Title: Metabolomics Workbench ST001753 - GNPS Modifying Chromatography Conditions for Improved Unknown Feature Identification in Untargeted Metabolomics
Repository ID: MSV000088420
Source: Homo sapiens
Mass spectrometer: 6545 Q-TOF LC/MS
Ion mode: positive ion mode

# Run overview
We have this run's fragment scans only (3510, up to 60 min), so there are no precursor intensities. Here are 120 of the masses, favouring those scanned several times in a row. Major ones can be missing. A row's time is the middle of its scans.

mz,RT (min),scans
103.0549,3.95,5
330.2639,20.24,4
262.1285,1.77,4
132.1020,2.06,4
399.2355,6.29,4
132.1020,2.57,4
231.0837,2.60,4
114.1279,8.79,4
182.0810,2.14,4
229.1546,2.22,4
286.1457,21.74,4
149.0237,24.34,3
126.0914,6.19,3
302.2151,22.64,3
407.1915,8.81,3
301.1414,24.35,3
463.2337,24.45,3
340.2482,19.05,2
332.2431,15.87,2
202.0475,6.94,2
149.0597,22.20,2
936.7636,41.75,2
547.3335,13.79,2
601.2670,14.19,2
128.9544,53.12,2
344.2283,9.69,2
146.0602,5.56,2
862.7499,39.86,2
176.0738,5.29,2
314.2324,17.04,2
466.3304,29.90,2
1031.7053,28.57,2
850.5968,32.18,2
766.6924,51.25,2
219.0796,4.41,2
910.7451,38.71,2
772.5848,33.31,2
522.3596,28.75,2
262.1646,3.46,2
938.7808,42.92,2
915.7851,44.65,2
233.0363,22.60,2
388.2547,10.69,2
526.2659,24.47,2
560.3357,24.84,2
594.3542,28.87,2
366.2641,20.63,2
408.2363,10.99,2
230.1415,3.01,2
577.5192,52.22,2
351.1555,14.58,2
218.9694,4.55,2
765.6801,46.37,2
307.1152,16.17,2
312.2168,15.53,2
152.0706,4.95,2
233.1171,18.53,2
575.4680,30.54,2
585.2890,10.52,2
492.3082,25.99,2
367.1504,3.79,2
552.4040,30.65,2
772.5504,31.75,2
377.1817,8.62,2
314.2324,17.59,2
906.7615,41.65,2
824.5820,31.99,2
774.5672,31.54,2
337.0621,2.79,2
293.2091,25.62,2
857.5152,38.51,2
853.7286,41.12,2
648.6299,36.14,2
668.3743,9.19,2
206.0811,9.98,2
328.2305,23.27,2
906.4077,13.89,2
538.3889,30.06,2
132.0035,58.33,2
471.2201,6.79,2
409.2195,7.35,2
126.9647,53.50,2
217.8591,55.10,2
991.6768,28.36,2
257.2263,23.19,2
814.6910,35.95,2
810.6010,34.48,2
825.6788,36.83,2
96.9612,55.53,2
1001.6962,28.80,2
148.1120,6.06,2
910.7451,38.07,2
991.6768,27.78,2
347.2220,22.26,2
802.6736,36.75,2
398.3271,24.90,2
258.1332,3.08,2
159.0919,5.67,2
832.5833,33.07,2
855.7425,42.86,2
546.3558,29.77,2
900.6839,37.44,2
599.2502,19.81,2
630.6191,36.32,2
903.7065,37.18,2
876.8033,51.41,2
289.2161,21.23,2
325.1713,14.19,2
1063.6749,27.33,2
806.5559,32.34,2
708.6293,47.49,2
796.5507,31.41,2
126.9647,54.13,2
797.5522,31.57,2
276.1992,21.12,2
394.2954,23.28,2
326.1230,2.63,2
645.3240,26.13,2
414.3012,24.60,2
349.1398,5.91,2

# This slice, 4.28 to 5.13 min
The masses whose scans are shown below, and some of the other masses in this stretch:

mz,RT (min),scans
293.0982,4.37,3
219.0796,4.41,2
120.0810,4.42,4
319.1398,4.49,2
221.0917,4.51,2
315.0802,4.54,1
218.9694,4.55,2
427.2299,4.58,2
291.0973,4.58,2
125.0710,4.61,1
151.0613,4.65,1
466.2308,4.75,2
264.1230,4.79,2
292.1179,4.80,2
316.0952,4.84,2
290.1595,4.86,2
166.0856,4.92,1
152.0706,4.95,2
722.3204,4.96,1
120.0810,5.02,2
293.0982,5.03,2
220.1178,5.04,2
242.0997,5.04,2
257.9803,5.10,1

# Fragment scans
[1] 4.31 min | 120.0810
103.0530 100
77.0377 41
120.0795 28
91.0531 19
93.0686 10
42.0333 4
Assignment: The ion is C8H10N+. Estimated probability 1.00.
Peak formulas, by exact mass: m/z 120.0795 C8H10N+ precursor; m/z 103.0530 C8H7+ (NH3 lost); m/z 91.0531 C7H7+ (CH3N lost); m/z 77.0377 C6H5+ (C2H5N lost)

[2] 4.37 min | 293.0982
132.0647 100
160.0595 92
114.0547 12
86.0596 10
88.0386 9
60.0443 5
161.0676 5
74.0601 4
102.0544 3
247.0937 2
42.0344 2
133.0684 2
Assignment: [M+H]+ of EDTA (C10H16N2O8); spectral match. O=C(O)CN(CCN(CC(=O)O)CC(=O)O)CC(=O)O.
Peak formulas, by exact mass: m/z 160.0595 C6H10NO4+ (piece *CCN(CC(=O)O)CC(=O)O); m/z 132.0647 C5H10NO3+ (C5H7NO5 lost); m/z 114.0547 C5H8NO2+ (C5H9NO6 lost); m/z 102.0544 C4H8NO2+ (C6H9NO6 lost); m/z 88.0386 C3H6NO2+; m/z 86.0596 C4H8NO+; m/z 74.0601 C3H8NO+; m/z 60.0443 C2H6NO+

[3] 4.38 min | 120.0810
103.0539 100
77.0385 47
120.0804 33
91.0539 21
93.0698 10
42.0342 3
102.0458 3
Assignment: The ion is C8H10N+. Estimated probability 1.00.
Peak formulas, by exact mass: m/z 120.0804 C8H10N+ precursor; m/z 103.0539 C8H7+ (NH3 lost); m/z 93.0698 C7H9+ (HCN lost); m/z 91.0539 C7H7+ (CH3N lost); m/z 77.0385 C6H5+ (C2H5N lost)

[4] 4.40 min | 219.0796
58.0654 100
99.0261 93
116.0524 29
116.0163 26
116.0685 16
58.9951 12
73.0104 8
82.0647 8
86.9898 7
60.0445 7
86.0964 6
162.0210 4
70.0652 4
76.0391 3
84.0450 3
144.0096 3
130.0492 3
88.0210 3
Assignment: C8H15N2O3S+; most likely C8H14N2O3S as [M+H]+. No structure assigned. Estimated probability 0.98. Class: Carboxylic acids and derivatives.
Chance of each structure for C8H14N2O3S [M+H]+: CC1(C)NC(C(=O)NCC(=O)O)CS1 (in silico): 0.18; CCC1NC(C(=O)NCC(=O)O)CS1 (in silico): 0.04; something else: 0.78
Peak formulas, by exact mass: m/z 162.0210 C5H8NO3S+ (C3H7N lost); m/z 116.0524 C5H10NS+ (C3H5NO3 lost); m/z 116.0163 C4H6NOS+ (C4H9NO2 lost); m/z 99.0261 C5H7S+ (C3H8N2O3 lost); m/z 86.9898 C3H3OS+ (C5H12N2O2 lost); m/z 86.0964 C5H12N+ (C3H3NO3S lost); m/z 82.0647 C5H8N+ (C3H7NO3S lost); m/z 73.0104 C3H5S+ (C5H10N2O3 lost); m/z 60.0445 C2H6NO+ (C6H9NO2S lost); m/z 58.9951 C2H3S+ (C6H12N2O3 lost); m/z 58.0654 C3H8N+ (C5H7NO3S lost)

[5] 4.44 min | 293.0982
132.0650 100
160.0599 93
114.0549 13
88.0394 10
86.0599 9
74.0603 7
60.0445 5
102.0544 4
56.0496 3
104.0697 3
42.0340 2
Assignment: Level 2: EDTA | C10H16N2O8 | [M+H]+ | O=C(O)CN(CCN(CC(=O)O)CC(=O)O)CC(=O)O A positional isomer or stereoisomer could give the same spectrum.
Peak formulas, by exact mass: m/z 160.0599 C6H10NO4+ (piece *CCN(CC(=O)O)CC(=O)O); m/z 132.0650 C5H10NO3+ (C5H7NO5 lost); m/z 114.0549 C5H8NO2+ (C5H9NO6 lost); m/z 104.0697 C4H10NO2+ (C6H7NO6 lost); m/z 102.0544 C4H8NO2+ (C6H9NO6 lost); m/z 88.0394 C3H6NO2+; m/z 86.0599 C4H8NO+; m/z 74.0603 C3H8NO+; m/z 60.0445 C2H6NO+; m/z 56.0496 C3H6N+

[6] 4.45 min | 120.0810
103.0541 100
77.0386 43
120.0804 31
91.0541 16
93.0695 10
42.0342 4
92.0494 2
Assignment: The ion is C8H10N+. Estimated probability 1.00.
Peak formulas, by exact mass: m/z 120.0804 C8H10N+ precursor; m/z 103.0541 C8H7+ (NH3 lost); m/z 93.0695 C7H9+ (HCN lost); m/z 91.0541 C7H7+ (CH3N lost); m/z 77.0386 C6H5+ (C2H5N lost)

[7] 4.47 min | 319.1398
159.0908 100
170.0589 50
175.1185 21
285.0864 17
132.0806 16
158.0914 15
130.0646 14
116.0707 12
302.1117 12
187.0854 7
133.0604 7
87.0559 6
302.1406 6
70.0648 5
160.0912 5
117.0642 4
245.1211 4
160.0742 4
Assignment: [M+H]+ of C15H18N4O4; probably Trp-Asn, NC(=O)CC(NC(=O)C(N)Cc1c[nH]c2ccccc12)C(=O)O or a near isomer. Estimated probability 0.75. Class: Carboxylic acids and derivatives.
Peak formulas, by exact mass: m/z 302.1117 C15H16N3O4+ (NH3 lost); m/z 187.0854 C11H11N2O+ (C4H8N2O3 lost); m/z 170.0589 C11H8NO+ (C4H11N3O3 lost); m/z 159.0908 C10H11N2+ (C5H8N2O4 lost); m/z 158.0914 C6H12N3O2+ (C9H7NO2 lost); m/z 133.0604 C4H9N2O3+ (C11H10N2O lost); m/z 132.0806 C9H10N+ (C6H9N3O4 lost); m/z 130.0646 C9H8N+ (C6H11N3O4 lost); m/z 116.0707 C5H10NO2+; m/z 87.0559 C3H7N2O+; m/z 70.0648 C4H8N+

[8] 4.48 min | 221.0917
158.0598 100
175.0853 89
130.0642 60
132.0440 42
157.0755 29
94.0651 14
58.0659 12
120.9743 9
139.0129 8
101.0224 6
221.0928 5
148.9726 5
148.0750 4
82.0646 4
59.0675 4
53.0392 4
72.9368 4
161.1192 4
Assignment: C11H13N2O3+; most likely C11H12N2O3 as [M+H]+. No structure assigned. Estimated probability 0.83.
Chance of each structure: Oxindolylalanine, NC(CC1C(=O)Nc2ccccc21)C(=O)O as [M+H]+: 0.10; 2-hydroxy-tryptophan, NC(Cc1c(O)[nH]c2ccccc12)C(=O)O as [M+H]+: 0.06; NC(Cc1cccc(CC(=O)NO)c1)C(=O)O as [M+H-H2O]+: 0.03; something else: 0.81
Peak formulas, by exact mass: m/z 221.0928 C11H13N2O3+ precursor; m/z 175.0853 C10H11N2O+ (CH2O2 lost); m/z 158.0598 C10H8NO+ (CH5NO2 lost); m/z 157.0755 C10H9N2+ (CH2O2 + H2O lost); m/z 148.0750 C9H10NO+ (C2H3NO2 lost); m/z 139.0129 C5H3N2O3+ (C6H10 lost); m/z 132.0440 C8H6NO+ (C3H7NO2 lost); m/z 130.0642 C9H8N+ (C2H5NO3 lost); m/z 101.0224 C4H5O3+ (C7H8N2 lost); m/z 94.0651 C6H8N+ (C5H5NO3 lost); m/z 82.0646 C5H8N+ (C6H5NO3 lost); m/z 58.0659 C3H8N+ (C8H5NO3 lost)

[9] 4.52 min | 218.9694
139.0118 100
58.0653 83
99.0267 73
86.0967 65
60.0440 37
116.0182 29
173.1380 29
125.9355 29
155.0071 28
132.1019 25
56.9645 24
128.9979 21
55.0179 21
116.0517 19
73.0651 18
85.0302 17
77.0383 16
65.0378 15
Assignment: Mass differences fit SO3 to 139.0118. Low-mass fragments fit 55.0179 C3H3O+. No formula scored well. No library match.

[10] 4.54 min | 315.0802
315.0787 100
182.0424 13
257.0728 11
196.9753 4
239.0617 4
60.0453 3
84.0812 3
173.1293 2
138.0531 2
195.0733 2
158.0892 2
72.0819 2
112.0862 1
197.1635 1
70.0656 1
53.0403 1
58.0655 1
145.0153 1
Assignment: Likely EDTA, O=C(O)CN(CCN(CC(=O)O)CC(=O)O)CC(=O)O (C10H16N2O8, [M+Na]+). Estimated probability 0.82. Class: Carboxylic acids and derivatives.
Chance of each structure for C10H16N2O8 [M+Na]+: EDTA, O=C(O)CN(CCN(CC(=O)O)CC(=O)O)CC(=O)O: 0.82; C=COON(CCN(CC(=O)O)CC(=O)O)OOC=C: 0.03; CC(=O)ON(CCN(CC(=O)O)CC(=O)O)CC(=O)O: 0.03; something else: 0.12
Peak formulas, by exact mass: m/z 315.0787 C10H16N2NaO8+ precursor; m/z 257.0728 C8H14N2NaO6+ (C2H2O2 lost); m/z 195.0733 C7H12N2NaO3+ (C3H4O5 lost); m/z 182.0424 C6H9NNaO4+ (C4H7NO4 lost); m/z 138.0531 C5H9NNaO2+ (C5H7NO6 lost); m/z 84.0812 C5H10N+; m/z 70.0656 C4H8N+; m/z 60.0453 C2H6NO+; m/z 58.0655 C3H8N+

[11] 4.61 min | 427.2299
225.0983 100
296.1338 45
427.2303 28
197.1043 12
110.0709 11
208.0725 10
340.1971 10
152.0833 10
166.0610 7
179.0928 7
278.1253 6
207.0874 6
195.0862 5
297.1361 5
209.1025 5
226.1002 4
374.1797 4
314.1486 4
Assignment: C18H31N6O6+; most likely C18H30N6O6 as [M+H]+. No structure assigned. Estimated probability 0.98. Class: Polypeptides.
Chance of each structure for C18H30N6O6 [M+H]+: CC(C)CC(NC(=O)C(C)NC(=O)C(Cc1cnc[nH]1)NC(=O)C(N)CO)C(=O)O (in silico): 0.09; CCC(C)C(NC(=O)C(C)NC(=O)C(Cc1cnc[nH]1)NC(=O)C(N)CO)C(=O)O (in silico): 0.03; something else: 0.88
Peak formulas, by exact mass: m/z 427.2303 C18H31N6O6+ precursor; m/z 374.1797 C18H24N5O4+ (2 H2O + NH3 lost); m/z 340.1971 C15H26N5O4+ (C3H5NO2 lost); m/z 314.1486 C17H20N3O3+; m/z 296.1338 C12H18N5O4+ (C6H13NO2 lost); m/z 278.1253 C12H16N5O3+ (C6H15NO3 lost); m/z 225.0983 C9H13N4O3+; m/z 207.0874 C9H11N4O2+; m/z 197.1043 C10H15NO3+•; m/z 179.0928 C8H11N4O+; m/z 166.0610 C7H8N3O2+; m/z 110.0709 C5H8N3+

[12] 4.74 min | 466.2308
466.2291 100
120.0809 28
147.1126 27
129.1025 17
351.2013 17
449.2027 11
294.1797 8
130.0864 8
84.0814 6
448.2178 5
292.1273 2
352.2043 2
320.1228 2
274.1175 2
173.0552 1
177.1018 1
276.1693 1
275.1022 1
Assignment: C21H32N5O7+; most likely C21H31N5O7 as [M+H]+. No structure assigned. Estimated probability 1.00.
Chance of each structure for C21H31N5O7 [M+H]+: NCCCCC(NC(=O)C(Cc1ccccc1)NC(=O)CNC(=O)C(N)CC(=O)O)C(=O)O (in silico): 0.22; something else: 0.78
Peak formulas, by exact mass: m/z 466.2291 C21H32N5O7+ precursor; m/z 449.2027 C21H29N4O7+ (NH3 lost); m/z 448.2178 C21H30N5O6+ (H2O lost); m/z 351.2013 C17H27N4O4+ (C4H5NO3 lost); m/z 320.1228 C15H18N3O5+ (C6H14N2O2 lost); m/z 294.1797 C15H24N3O3+ (C6H8N2O4 lost); m/z 292.1273 C14H18N3O4+ (C7H14N2O3 lost); m/z 276.1693 C15H22N3O2+ (C6H10N2O5 lost); m/z 275.1022 C14H15N2O4+ (C7H17N3O3 lost); m/z 274.1175 C14H16N3O3+ (C7H16N2O4 lost); m/z 177.1018 C10H13N2O+; m/z 173.0552 C6H9N2O4+; m/z 147.1126 C6H15N2O2+; m/z 130.0864 C6H12NO2+; m/z 129.1025 C6H13N2O+; m/z 120.0809 C8H10N+; m/z 84.0814 C5H10N+

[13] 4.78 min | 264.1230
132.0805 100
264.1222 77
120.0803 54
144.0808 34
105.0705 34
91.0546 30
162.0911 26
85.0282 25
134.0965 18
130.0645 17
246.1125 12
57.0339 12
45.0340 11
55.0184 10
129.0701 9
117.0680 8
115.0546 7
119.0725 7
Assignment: The ion is C14H18NO4+. Estimated probability 0.99.
Peak formulas, by exact mass: m/z 264.1222 C14H18NO4+ precursor; m/z 246.1125 C14H16NO3+ (H2O lost); m/z 162.0911 C10H12NO+ (C4H6O3 lost); m/z 144.0808 C10H10N+ (C4H8O4 lost); m/z 134.0965 C9H12N+ (C5H6O4 lost); m/z 132.0805 C9H10N+ (C5H8O4 lost); m/z 130.0645 C9H8N+ (C5H10O4 lost); m/z 129.0701 C10H9+ (C4H9NO4 lost); m/z 120.0803 C8H10N+ (C6H8O4 lost); m/z 115.0546 C9H7+ (C5H11NO4 lost); m/z 105.0705 C8H9+ (C6H9NO4 lost); m/z 91.0546 C7H7+ (C7H11NO4 lost); m/z 85.0282 C4H5O2+ (C10H13NO2 lost); m/z 57.0339 C3H5O+; m/z 55.0184 C3H3O+; m/z 45.0340 C2H5O+

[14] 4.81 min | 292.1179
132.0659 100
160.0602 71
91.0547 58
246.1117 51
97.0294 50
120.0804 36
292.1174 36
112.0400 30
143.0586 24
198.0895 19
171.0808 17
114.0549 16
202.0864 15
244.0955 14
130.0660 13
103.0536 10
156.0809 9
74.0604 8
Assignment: Formula only (level 4): C15H17NO5, [M+H]+.
Peak formulas, by exact mass: m/z 292.1174 C15H18NO5+ precursor; m/z 246.1117 C14H16NO3+ (CH2O2 lost); m/z 244.0955 C14H14NO3+ (CH4O2 lost); m/z 202.0864 C12H12NO2+ (C3H6O3 lost); m/z 198.0895 C10H14O4+•; m/z 171.0808 C12H11O+ (C3H7NO4 lost); m/z 160.0602 C6H10NO4+ (C9H8O lost); m/z 156.0809 C11H10N+ (C4H8O5 lost); m/z 132.0659 C5H10NO3+ (C10H8O2 lost); m/z 120.0804 C8H10N+ (C7H8O5 lost); m/z 114.0549 C5H8NO2+ (C10H10O3 lost); m/z 112.0400 C5H6NO2+ (C10H12O3 lost); m/z 103.0536 C8H7+ (C7H11NO5 lost); m/z 91.0547 C7H7+; m/z 74.0604 C3H8NO+

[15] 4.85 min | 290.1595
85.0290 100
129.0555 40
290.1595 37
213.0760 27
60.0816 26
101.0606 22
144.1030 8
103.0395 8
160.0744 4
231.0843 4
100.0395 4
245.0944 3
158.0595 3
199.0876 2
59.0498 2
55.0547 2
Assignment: Likely the lipid CAR 6:1;O2 (C13H23NO6, [M+H]+). Estimated probability 0.71.
Peak formulas, by exact mass: m/z 290.1595 C13H24NO6+ precursor; m/z 213.0760 C10H13O5+; m/z 160.0744 C10H10NO+; m/z 103.0395 C4H7O3+ (C9H17NO3 lost); m/z 101.0606 C5H9O2+ (C8H15NO4 lost); m/z 85.0290 C4H5O2+; m/z 60.0816 C3H10N+

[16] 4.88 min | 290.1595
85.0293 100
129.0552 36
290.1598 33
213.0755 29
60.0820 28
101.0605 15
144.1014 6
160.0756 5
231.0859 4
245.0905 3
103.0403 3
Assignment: The ion is C13H24NO6+. Estimated probability 1.00. Class: Fatty Acyls.
Peak formulas, by exact mass: m/z 290.1598 C13H24NO6+ precursor; m/z 213.0755 C10H13O5+; m/z 160.0756 C10H10NO+; m/z 144.1014 C7H14NO2+ (C6H10O4 lost); m/z 129.0552 C6H9O3+ (C7H15NO3 lost); m/z 101.0605 C5H9O2+ (C8H15NO4 lost); m/z 85.0293 C4H5O2+

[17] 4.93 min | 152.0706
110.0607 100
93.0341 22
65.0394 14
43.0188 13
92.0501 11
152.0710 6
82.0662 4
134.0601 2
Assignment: [M+H]+ of Acetaminophen (C8H9NO2); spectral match. CC(=O)Nc1ccc(O)cc1 Ambiguous: 2-Acetamidophenol (CC(=O)Nc1ccccc1O) fits too.
Peak formulas, by exact mass: m/z 152.0710 C8H10NO2+ precursor; m/z 110.0607 C6H8NO+ (C2H2O lost); m/z 93.0341 C6H5O+ (C2H5NO lost); m/z 92.0501 C6H6N+ (C2H4O2 lost); m/z 65.0394 C5H5+ (C3H5NO2 lost); m/z 43.0188 C2H3O+ (C6H7NO lost)

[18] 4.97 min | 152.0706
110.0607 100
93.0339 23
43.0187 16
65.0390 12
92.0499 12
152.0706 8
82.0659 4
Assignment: [M+H]+ of C8H9NO2; probably Acetaminophen, CC(=O)Nc1ccc(O)cc1 or a near isomer. Estimated probability 0.75.
Chance of each structure for C8H9NO2 [M+H]+: Acetaminophen, CC(=O)Nc1ccc(O)cc1: 0.46; something else: 0.54
Peak formulas, by exact mass: m/z 152.0706 C8H10NO2+ precursor; m/z 110.0607 C6H8NO+ (C2H2O lost); m/z 93.0339 C6H5O+ (C2H5NO lost); m/z 92.0499 C6H6N+ (C2H4O2 lost); m/z 65.0390 C5H5+ (C3H5NO2 lost); m/z 43.0187 C2H3O+ (C6H7NO lost)

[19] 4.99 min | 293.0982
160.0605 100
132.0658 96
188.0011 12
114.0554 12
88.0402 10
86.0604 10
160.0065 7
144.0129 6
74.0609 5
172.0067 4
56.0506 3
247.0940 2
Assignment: [M+H]+, C10H16N2O8, O=C(O)CN(CCN(CC(=O)O)CC(=O)O)CC(=O)O, EDTA [level 2]. (Organic acids and derivatives / Carboxylic acids and derivatives).
Peak formulas, by exact mass: m/z 160.0605 C6H10NO4+ (piece *CCN(CC(=O)O)CC(=O)O); m/z 132.0658 C5H10NO3+ (C5H7NO5 lost); m/z 114.0554 C5H8NO2+ (C5H9NO6 lost); m/z 86.0604 C4H8NO+; m/z 74.0609 C3H8NO+

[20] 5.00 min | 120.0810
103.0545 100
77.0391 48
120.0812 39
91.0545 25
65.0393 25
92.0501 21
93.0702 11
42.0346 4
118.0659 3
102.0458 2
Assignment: The ion is C8H10N+. Estimated probability 1.00.
Peak formulas, by exact mass: m/z 120.0812 C8H10N+ precursor; m/z 103.0545 C8H7+ (NH3 lost); m/z 93.0702 C7H9+ (HCN lost); m/z 92.0501 C6H6N+ (C2H4 lost); m/z 91.0545 C7H7+ (CH3N lost); m/z 77.0391 C6H5+ (C2H5N lost); m/z 65.0393 C5H5+ (C3H5N lost)

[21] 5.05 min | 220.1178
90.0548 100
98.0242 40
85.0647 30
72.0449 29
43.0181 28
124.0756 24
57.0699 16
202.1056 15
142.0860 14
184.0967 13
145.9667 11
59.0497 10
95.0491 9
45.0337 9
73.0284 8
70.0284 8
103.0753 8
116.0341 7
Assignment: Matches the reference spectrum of pantothenic acid. Formula C9H17NO5, ion [M+H]+, structure CC(C)(CO)C(O)C(=O)NCCC(=O)O. Belongs to Organic oxygen compounds > Organooxygen compounds.
Peak formulas, by exact mass: m/z 184.0967 C9H14NO3+ (2 H2O lost); m/z 142.0860 C7H12NO2+ (C2H6O3 lost); m/z 124.0756 C7H10NO+; m/z 116.0341 C4H6NO3+ (piece *C(=O)NCCC(=O)O); m/z 103.0753 C5H11O2+ (piece *C(O)C(C)(C)CO); m/z 98.0242 C4H4NO2+; m/z 95.0491 C6H7O+; m/z 90.0548 C3H8NO2+ (C6H10O3 lost); m/z 85.0647 C5H9O+ (C4H9NO4 lost); m/z 73.0284 C3H5O2+ (C6H13NO3 lost); m/z 72.0449 C3H6NO+ (C6H12O4 lost); m/z 70.0284 C3H4NO+ (C6H14O4 lost); m/z 59.0497 C3H7O+ (C6H11NO4 lost); m/z 57.0699 C4H9+ (C5H9NO5 lost); m/z 45.0337 C2H5O+ (C7H13NO4 lost); m/z 43.0181 C2H3O+ (C7H15NO4 lost)

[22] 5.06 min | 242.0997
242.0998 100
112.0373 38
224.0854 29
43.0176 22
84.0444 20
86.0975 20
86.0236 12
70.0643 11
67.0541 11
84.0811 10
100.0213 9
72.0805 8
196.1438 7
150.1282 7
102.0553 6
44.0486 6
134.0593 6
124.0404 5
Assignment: Comes out with scan 21, and together they fit one molecule, C9H17NO5, as [M+H]+ there and [M+Na]+ here. Likely pantothenic acid, CC(C)(CO)C(O)C(=O)NCCC(=O)O (C9H17NO5, [M+Na]+). This ion alone may not settle the call. Estimated probability 0.81.
Peak formulas, by exact mass: m/z 242.0998 C9H17NNaO5+ precursor; m/z 134.0593 C8H8NO+; m/z 112.0373 C3H7NNaO2+ (C6H10O3 lost); m/z 102.0553 C4H8NO2+ (C5H9NaO3 lost); m/z 86.0236 C3H4NO2+ (C6H13NaO3 lost); m/z 84.0811 C5H10N+ (C4H7NaO5 lost); m/z 84.0444 C4H6NO+ (C5H11NaO4 lost); m/z 72.0805 C4H10N+ (C5H7NaO5 lost); m/z 70.0643 C4H8N+ (C5H9NaO5 lost); m/z 67.0541 C5H7+ (C4H10NNaO5 lost); m/z 44.0486 C2H6N+ (C7H11NaO5 lost); m/z 43.0176 C2H3O+ (C7H14NNaO4 lost)

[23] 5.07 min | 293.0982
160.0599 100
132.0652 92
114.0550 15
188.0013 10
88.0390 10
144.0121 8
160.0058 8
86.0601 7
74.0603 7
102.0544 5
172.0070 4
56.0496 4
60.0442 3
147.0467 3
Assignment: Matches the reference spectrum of EDTA. Formula C10H16N2O8, ion [M+H]+, structure O=C(O)CN(CCN(CC(=O)O)CC(=O)O)CC(=O)O.
Peak formulas, by exact mass: m/z 160.0599 C6H10NO4+ (piece *CCN(CC(=O)O)CC(=O)O); m/z 132.0652 C5H10NO3+ (C5H7NO5 lost); m/z 114.0550 C5H8NO2+ (C5H9NO6 lost); m/z 102.0544 C4H8NO2+ (C6H9NO6 lost); m/z 88.0390 C3H6NO2+; m/z 86.0601 C4H8NO+; m/z 74.0603 C3H8NO+; m/z 60.0442 C2H6NO+; m/z 56.0496 C3H6N+

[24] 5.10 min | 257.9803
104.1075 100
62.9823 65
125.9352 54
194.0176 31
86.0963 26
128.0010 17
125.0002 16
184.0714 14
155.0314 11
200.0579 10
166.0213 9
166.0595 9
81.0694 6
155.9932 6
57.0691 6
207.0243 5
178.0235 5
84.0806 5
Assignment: Low-mass fragments fit 57.0691 C4H9+. No formula scored well. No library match.

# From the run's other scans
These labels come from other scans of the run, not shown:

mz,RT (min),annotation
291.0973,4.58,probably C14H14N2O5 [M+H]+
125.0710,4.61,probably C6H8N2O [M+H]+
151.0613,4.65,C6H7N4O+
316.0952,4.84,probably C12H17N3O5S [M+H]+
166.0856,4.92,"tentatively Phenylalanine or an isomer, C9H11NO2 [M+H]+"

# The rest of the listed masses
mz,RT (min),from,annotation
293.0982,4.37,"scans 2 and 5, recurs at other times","putatively EDTA, C10H16N2O8 [M+H]+, usually a lab contaminant (perhaps background, or a peak's tail)"
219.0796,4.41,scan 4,probably C8H14N2O3S [M+H]+
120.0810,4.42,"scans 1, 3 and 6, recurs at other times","C8H10N+ (perhaps background, or a peak's tail)"
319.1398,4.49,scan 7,"likely Trp-Asn or an isomer, C15H18N4O4 [M+H]+"
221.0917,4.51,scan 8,probably C11H12N2O3 [M+H]+
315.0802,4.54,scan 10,"likely EDTA, C10H16N2O8 [M+Na]+, usually a lab contaminant"
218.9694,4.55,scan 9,no label
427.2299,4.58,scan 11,probably C18H30N6O6 [M+H]+
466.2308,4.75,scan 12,probably C21H31N5O7 [M+H]+
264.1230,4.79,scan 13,C14H18NO4+
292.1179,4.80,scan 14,probably C15H17NO5 [M+H]+
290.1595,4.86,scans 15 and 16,"likely CAR 6:1;O2, C13H23NO6 [M+H]+"
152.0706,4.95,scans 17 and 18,"putatively Acetaminophen or an isomer, C8H9NO2 [M+H]+"
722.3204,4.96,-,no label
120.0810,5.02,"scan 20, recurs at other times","C8H10N+ (perhaps background, or a peak's tail)"
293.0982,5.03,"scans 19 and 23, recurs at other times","putatively EDTA, C10H16N2O8 [M+H]+, usually a lab contaminant (perhaps background, or a peak's tail)"
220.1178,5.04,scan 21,"putatively pantothenic acid, C9H17NO5 [M+H]+"
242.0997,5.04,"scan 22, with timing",probably [M+Na]+ of the molecule that gives 220.1178 (putatively pantothenic acid)
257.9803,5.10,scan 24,no label

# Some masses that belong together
- At 5.04 min, 2 masses probably come from one molecule, putatively pantothenic acid (C9H17NO5): 220.1178 [M+H]+ and 242.0997 [M+Na]+.